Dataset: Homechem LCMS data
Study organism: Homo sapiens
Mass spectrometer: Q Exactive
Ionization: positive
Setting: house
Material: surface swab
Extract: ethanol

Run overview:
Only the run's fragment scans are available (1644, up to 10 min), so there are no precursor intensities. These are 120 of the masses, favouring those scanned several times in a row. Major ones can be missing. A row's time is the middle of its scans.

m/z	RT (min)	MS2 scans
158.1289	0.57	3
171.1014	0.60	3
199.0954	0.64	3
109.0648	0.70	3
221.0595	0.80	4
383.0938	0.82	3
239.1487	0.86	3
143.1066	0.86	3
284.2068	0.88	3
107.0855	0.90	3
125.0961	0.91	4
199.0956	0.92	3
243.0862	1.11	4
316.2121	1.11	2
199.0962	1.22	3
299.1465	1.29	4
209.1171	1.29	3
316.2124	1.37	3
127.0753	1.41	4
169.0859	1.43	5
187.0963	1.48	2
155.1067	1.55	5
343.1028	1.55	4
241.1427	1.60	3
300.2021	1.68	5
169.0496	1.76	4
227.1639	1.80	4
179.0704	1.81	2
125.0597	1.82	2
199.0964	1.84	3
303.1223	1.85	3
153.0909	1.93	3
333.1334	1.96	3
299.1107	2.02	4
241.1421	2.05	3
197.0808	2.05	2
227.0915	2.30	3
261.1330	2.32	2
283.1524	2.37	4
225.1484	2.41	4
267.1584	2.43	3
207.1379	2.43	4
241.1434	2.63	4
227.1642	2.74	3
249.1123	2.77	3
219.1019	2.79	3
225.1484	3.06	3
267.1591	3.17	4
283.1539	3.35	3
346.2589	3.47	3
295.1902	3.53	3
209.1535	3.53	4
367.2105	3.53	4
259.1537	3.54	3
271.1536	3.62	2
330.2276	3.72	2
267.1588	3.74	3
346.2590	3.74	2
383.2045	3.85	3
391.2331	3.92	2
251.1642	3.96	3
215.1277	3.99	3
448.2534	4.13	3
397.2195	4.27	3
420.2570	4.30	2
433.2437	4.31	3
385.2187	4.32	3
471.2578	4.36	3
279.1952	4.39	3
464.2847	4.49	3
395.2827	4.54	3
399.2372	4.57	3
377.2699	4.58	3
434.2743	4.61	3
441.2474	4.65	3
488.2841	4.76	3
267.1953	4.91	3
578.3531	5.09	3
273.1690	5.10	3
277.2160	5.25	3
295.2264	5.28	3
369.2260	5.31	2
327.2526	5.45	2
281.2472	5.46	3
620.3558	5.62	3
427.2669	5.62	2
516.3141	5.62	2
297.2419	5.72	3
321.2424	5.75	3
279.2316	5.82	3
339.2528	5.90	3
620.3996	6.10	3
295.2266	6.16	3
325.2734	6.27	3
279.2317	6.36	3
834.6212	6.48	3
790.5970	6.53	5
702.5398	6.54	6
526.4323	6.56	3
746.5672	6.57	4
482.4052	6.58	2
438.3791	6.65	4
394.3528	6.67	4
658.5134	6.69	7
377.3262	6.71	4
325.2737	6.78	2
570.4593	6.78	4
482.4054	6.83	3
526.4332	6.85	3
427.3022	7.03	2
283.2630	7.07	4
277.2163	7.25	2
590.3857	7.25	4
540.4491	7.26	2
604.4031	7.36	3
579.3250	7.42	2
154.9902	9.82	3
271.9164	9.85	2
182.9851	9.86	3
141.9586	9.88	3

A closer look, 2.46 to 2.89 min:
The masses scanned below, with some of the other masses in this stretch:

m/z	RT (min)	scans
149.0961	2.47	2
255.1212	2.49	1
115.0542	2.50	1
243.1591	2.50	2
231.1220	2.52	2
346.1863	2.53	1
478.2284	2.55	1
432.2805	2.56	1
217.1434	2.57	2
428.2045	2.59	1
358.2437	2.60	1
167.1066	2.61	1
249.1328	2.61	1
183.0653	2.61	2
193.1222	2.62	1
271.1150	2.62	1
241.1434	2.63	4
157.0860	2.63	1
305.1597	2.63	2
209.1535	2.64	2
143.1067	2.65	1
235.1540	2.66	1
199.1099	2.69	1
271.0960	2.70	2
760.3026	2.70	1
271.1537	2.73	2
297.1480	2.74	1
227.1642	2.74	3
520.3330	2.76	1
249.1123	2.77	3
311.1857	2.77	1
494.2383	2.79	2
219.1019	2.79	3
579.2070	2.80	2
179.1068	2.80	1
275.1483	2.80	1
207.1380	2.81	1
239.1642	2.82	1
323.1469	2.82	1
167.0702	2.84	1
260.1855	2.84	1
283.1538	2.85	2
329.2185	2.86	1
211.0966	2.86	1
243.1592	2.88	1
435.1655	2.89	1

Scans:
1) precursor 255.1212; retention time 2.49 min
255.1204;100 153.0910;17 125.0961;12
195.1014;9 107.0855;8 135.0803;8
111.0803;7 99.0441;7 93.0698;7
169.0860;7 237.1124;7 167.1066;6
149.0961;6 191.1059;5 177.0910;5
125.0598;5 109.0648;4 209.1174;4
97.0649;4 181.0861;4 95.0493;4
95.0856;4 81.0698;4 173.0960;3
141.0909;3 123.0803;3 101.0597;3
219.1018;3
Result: Mass differences fit CH2O2 + H2O to 191.1059. Fragments with one fitting formula: 149.0961 C10H13O+, 141.0909 C8H13O2+, 125.0598 C7H9O2+, 111.0803 C7H11O+, 109.0648 C7H9O+, 107.0855 C8H11+, 101.0597 C5H9O2+, 99.0441 C5H7O2+, 97.0649 C6H9O+, 95.0856 C7H11+, 95.0493 C6H7O+, 93.0698 C7H9+, 81.0698 C6H9+. Tentative formulas, best first: C11H20NaO5+, score 0.12. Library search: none.

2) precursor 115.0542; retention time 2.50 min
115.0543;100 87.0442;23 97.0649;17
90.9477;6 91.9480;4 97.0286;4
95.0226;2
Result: No formula scored well. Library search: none.

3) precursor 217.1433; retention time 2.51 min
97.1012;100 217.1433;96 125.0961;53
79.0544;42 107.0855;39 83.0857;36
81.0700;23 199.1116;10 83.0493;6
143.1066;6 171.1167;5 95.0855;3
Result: Tentatively the lipid MG 8:0;O (C11H22O5, [M+H-H2O]+). Confidence 0.71.
Peaks:
217.1433: precursor
143.1066: C8H15O2+
107.0855: C8H11+
97.1012: C7H13+
83.0857: C6H11+
83.0493: C5H7O+
81.0700: C6H9+
79.0544: C6H7+

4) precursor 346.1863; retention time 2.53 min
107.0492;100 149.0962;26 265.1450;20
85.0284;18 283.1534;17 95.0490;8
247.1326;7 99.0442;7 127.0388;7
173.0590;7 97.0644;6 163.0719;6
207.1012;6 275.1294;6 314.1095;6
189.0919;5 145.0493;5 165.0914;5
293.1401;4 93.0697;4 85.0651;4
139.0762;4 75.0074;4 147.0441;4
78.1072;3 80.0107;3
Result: [M+NH4]+ of C16H24O7; a weak lead is Rhododendrin, CC(CCc1ccc(O)cc1)OC1OC(CO)C(O)C(O)C1O or something close to it. Confidence 0.54.
Peaks:
283.1534: C15H23O5+
247.1326: C15H19O3+
189.0919: C12H13O2+
173.0590: C11H9O2+
165.0914: C10H13O2+
149.0962: C10H13O+
145.0493: C6H9O4+
127.0388: C6H7O3+
107.0492: C7H7O+
99.0442: C5H7O2+
97.0644: C6H9O+
95.0490: C6H7O+
93.0697: C7H9+
85.0284: C4H5O2+

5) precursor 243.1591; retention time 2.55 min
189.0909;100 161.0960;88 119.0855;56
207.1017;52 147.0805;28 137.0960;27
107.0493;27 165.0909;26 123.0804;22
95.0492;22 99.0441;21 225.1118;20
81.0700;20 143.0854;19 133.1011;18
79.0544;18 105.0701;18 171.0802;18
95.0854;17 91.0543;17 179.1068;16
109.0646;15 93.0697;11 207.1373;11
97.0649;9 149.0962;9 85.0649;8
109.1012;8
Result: Ion C13H23O4+, likely [M+H]+ of C13H22O4; structure open. Confidence 0.80.
Peaks:
207.1373: C13H19O2+
179.1068: C11H15O2+
165.0909: C10H13O2+
161.0960: C11H13O+
149.0962: C10H13O+
147.0805: C10H11O+
143.0854: C11H11+
137.0960: C9H13O+
133.1011: C10H13+
119.0855: C9H11+
109.1012: C8H13+
109.0646: C7H9O+
107.0493: C7H7O+
105.0701: C8H9+
99.0441: C5H7O2+
97.0649: C6H9O+
95.0854: C7H11+
95.0492: C6H7O+
93.0697: C7H9+
91.0543: C7H7+
85.0649: C5H9O+
81.0700: C6H9+
79.0544: C6H7+

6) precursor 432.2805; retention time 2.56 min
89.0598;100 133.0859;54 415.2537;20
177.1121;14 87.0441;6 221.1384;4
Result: [M+NH4]+ of C18H38O10, probably Nonaethylene glycol, OCCOCCOCCOCCOCCOCCOCCOCCOCCO. Confidence 0.88. Likely class: Organooxygen compounds.
Peaks:
415.2537: C18H39O10+
177.1121: C8H17O4+ (piece *CCOCCOCCOCCO)
133.0859: C6H13O3+ (piece *CCOCCOCCO)
89.0598: C4H9O2+ (piece *CCOCCO)
87.0441: C4H7O2+
Ranked candidates for C18H38O10 [M+NH4]+:
Nonaethylene glycol, OCCOCCOCCOCCOCCOCCOCCOCCOCCO: 0.88
none of these: 0.12

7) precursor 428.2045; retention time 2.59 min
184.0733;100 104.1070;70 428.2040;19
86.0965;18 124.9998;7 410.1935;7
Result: Probably LPC 9:1;O2, C17H34NO9P, as [M+H]+. Confidence 0.78.
Peaks:
428.2040: precursor
410.1935: C17H33NO8P+
184.0733: C5H15NO4P+
124.9998: C2H6O4P+
104.1070: C5H14NO+
86.0965: C5H12N+

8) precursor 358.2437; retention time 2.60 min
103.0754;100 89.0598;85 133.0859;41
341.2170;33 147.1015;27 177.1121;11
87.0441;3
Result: [M+NH4]+ of C15H32O8, probably COCCOCCOCCOCCOCCOCCOCCO. Confidence 0.76. Likely class: Organooxygen compounds.
Peaks:
341.2170: C15H33O8+
177.1121: C8H17O4+
147.1015: C7H15O3+ (piece *CCOCCOCCOC)
133.0859: C6H13O3+
103.0754: C5H11O2+ (piece *CCOCCOC)
89.0598: C4H9O2+
Ranked candidates for C15H32O8 [M+NH4]+:
COCCOCCOCCOCCOCCOCCOCCO: 0.76
none of these: 0.24

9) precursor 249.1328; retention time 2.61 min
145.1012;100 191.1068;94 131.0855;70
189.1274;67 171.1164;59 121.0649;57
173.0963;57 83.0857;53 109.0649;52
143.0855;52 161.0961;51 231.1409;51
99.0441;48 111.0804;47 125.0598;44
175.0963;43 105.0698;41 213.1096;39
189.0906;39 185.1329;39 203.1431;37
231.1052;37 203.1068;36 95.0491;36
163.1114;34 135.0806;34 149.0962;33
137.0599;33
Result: Tentative composition C11H21O6+. A better scan would help confirm this.

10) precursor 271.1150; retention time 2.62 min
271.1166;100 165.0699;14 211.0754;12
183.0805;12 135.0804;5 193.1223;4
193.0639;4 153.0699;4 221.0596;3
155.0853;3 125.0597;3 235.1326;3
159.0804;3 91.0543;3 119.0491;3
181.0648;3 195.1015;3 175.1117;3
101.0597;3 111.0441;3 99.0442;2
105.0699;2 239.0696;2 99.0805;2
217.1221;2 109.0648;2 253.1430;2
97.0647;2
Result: Tentative composition C11H20NaO6+. Another ion of the same compound would help confirm this.

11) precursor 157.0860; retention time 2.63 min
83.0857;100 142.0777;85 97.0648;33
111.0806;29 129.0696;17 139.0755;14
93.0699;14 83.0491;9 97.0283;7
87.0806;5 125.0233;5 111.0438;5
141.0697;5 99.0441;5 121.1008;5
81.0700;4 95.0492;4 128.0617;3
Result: Ion C8H13O3+, likely [M+H]+ of C8H12O3; structure open. Confidence 0.87.
Peaks:
139.0755: C8H11O2+
111.0806: C7H11O+
111.0438: C6H7O2+
99.0441: C5H7O2+
97.0648: C6H9O+
97.0283: C5H5O2+
95.0492: C6H7O+
93.0699: C7H9+
87.0806: C5H11O+
83.0857: C6H11+
83.0491: C5H7O+
81.0700: C6H9+

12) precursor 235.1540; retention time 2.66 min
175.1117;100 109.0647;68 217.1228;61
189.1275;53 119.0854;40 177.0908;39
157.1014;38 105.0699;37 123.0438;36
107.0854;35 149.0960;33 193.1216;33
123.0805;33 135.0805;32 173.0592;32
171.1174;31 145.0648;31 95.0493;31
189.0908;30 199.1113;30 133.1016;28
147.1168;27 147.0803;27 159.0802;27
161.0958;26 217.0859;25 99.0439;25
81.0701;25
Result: The ion is C11H23O5+. A better scan would help confirm this. Confidence 0.91.
Peaks:
149.0960: C10H13O+
147.0803: C10H11O+
133.1016: C10H13+
123.0438: C7H7O2+
119.0854: C9H11+
109.0647: C7H9O+
107.0854: C8H11+
105.0699: C8H9+
99.0439: C5H7O2+
95.0493: C6H7O+
81.0701: C6H9+

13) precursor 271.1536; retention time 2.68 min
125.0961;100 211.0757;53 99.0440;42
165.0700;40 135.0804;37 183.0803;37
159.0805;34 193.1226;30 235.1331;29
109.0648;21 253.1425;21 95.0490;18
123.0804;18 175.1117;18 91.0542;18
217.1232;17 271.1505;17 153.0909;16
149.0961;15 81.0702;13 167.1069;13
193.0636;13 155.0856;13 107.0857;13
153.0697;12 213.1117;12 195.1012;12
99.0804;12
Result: Ion C14H23O5+, likely [M+H]+ of C14H22O5; structure open. Confidence 0.82.
Peaks:
253.1425: C14H21O4+
235.1331: C14H19O3+
217.1232: C14H17O2+
213.1117: C11H17O4+
195.1012: C11H15O3+
193.1226: C12H17O2+
183.0803: C13H11O+
175.1117: C12H15O+
167.1069: C10H15O2+
159.0805: C11H11O+
155.0856: C12H11+
153.0909: C9H13O2+
153.0697: C12H9+
149.0961: C10H13O+
109.0648: C7H9O+
107.0857: C8H11+
99.0804: C6H11O+
99.0440: C5H7O2+
95.0490: C6H7O+
91.0542: C7H7+
81.0702: C6H9+

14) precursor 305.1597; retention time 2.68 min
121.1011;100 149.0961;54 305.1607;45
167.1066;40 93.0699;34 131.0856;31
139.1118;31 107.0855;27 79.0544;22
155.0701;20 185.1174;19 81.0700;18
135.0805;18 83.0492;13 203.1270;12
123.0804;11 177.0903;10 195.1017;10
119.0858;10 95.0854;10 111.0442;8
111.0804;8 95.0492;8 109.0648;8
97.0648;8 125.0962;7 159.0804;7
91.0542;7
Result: Ion C14H25O7+, likely [M+H]+ of C14H24O7; structure open. Confidence 0.80.
Peaks:
305.1607: precursor
203.1270: C10H19O4+
195.1017: C11H15O3+
185.1174: C10H17O3+
177.0903: C11H13O2+
167.1066: C10H15O2+
159.0804: C11H11O+
155.0701: C8H11O3+
149.0961: C10H13O+
139.1118: C9H15O+
131.0856: C10H11+
119.0858: C9H11+
111.0804: C7H11O+
111.0442: C6H7O2+
109.0648: C7H9O+
107.0855: C8H11+
97.0648: C6H9O+
95.0854: C7H11+
95.0492: C6H7O+
93.0699: C7H9+
91.0542: C7H7+
83.0492: C5H7O+
81.0700: C6H9+
79.0544: C6H7+

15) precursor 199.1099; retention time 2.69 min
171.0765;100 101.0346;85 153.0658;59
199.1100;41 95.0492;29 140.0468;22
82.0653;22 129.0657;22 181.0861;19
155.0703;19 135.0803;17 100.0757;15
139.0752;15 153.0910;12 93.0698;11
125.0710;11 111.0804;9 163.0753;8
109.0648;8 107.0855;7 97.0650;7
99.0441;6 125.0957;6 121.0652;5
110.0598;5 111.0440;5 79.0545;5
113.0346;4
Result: Fragments with one fitting formula: 121.0652 C8H9O+, 111.0804 C7H11O+, 109.0648 C7H9O+, 107.0855 C8H11+, 97.0650 C6H9O+, 95.0492 C6H7O+, 93.0698 C7H9+, 82.0653 C5H8N+. No formula scored well. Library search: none.

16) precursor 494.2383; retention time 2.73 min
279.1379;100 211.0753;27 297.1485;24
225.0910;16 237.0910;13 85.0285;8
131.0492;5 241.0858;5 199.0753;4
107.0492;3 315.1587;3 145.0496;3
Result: Ion C25H36NO9+, likely [M+NH4]+ of C25H32O9; structure open. Some main peaks are unassigned, so the spectrum may be mixed.

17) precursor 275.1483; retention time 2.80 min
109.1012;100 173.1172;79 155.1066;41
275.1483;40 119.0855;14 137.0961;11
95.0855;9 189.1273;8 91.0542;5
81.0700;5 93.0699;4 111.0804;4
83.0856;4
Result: Tentative composition C13H23O6+. Confidence 0.88.
Peaks:
275.1483: precursor
173.1172: C9H17O3+
155.1066: C9H15O2+
137.0961: C9H13O+
119.0855: C9H11+
111.0804: C7H11O+
109.1012: C8H13+
95.0855: C7H11+
93.0699: C7H9+
91.0542: C7H7+
83.0856: C6H11+
81.0700: C6H9+

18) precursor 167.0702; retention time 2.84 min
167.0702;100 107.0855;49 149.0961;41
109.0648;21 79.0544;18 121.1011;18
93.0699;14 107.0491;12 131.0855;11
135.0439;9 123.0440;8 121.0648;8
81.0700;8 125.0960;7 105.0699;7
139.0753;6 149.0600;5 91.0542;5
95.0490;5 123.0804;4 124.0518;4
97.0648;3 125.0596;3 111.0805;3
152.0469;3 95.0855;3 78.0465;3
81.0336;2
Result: Ion C9H11O3+, likely [M+H]+ of C9H10O3; structure open. Confidence 0.84.
Peaks:
167.0702: precursor
149.0600: C9H9O2+
139.0753: C8H11O2+
135.0439: C8H7O2+
125.0596: C7H9O2+
123.0440: C7H7O2+
121.0648: C8H9O+
111.0805: C7H11O+
109.0648: C7H9O+
107.0491: C7H7O+
105.0699: C8H9+
97.0648: C6H9O+
95.0855: C7H11+
95.0490: C6H7O+
93.0699: C7H9+
91.0542: C7H7+
81.0700: C6H9+
81.0336: C5H5O+
79.0544: C6H7+

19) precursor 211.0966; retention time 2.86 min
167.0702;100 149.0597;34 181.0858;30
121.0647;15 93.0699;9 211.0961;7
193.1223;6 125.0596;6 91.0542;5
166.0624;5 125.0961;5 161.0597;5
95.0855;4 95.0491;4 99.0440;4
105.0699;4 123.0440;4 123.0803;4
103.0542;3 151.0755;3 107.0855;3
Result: The ion is C11H15O4+. A better scan would help confirm this. Confidence 0.98.
Peaks:
211.0961: precursor
181.0858: C10H13O3+
167.0702: C9H11O3+
161.0597: C10H9O2+
149.0597: C9H9O2+
125.0596: C7H9O2+
121.0647: C8H9O+
99.0440: C5H7O2+
95.0855: C7H11+
95.0491: C6H7O+
93.0699: C7H9+
91.0542: C7H7+

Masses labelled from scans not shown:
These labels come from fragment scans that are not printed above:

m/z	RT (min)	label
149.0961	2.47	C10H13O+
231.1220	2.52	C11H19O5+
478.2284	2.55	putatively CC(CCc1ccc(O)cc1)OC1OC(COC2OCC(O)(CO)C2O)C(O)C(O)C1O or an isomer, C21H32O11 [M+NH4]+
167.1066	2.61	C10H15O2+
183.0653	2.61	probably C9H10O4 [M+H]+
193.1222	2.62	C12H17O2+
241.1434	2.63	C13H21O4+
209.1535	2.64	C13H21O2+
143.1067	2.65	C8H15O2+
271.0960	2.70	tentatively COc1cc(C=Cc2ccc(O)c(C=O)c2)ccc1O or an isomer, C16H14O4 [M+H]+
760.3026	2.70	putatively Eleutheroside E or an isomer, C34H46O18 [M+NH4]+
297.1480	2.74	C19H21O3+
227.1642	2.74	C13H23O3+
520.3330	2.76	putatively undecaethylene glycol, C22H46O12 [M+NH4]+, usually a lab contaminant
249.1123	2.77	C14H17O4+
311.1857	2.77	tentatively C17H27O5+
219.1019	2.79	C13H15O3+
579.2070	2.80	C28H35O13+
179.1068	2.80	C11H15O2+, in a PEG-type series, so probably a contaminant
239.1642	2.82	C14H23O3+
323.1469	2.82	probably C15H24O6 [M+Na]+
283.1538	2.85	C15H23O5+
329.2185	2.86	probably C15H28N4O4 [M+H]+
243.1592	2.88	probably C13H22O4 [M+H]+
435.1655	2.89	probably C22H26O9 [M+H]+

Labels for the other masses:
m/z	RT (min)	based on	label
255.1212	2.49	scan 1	unlabelled
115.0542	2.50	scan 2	unlabelled
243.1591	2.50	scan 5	probably C13H22O4 [M+H]+
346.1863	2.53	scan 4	tentatively Rhododendrin or an isomer, C16H24O7 [M+NH4]+
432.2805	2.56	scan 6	likely Nonaethylene glycol, C18H38O10 [M+NH4]+, usually a lab contaminant
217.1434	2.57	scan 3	tentatively MG 8:0;O, C11H22O5 [M+H-H2O]+
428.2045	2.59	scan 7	likely LPC 9:1;O2, C17H34NO9P [M+H]+
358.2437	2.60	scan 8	likely COCCOCCOCCOCCOCCOCCOCCO, C15H32O8 [M+NH4]+, usually a lab contaminant
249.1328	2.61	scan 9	tentatively C11H21O6+
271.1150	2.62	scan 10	tentatively C11H20NaO6+
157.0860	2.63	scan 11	probably C8H12O3 [M+H]+
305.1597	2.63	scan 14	probably C14H24O7 [M+H]+
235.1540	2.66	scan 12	probably C11H23O5+
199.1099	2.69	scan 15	unlabelled
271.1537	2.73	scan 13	probably C14H22O5 [M+H]+
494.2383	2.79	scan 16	probably C25H32O9 [M+NH4]+ (the spectrum may be mixed)
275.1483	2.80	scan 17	tentatively C13H23O6+
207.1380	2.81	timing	probably [M+H-2H2O]+ of the molecule that gives 243.1592 (C13H22O4)
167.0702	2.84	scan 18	probably C9H10O3 [M+H]+
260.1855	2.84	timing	probably [M+NH4]+ of the molecule that gives 243.1592 (C13H22O4)
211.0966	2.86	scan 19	probably C11H15O4+

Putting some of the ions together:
- At 2.88 min, 3 masses probably come from one molecule, C13H22O4: 243.1592 [M+H]+, 260.1855 [M+NH4]+ and 207.1380 [M+H-2H2O]+.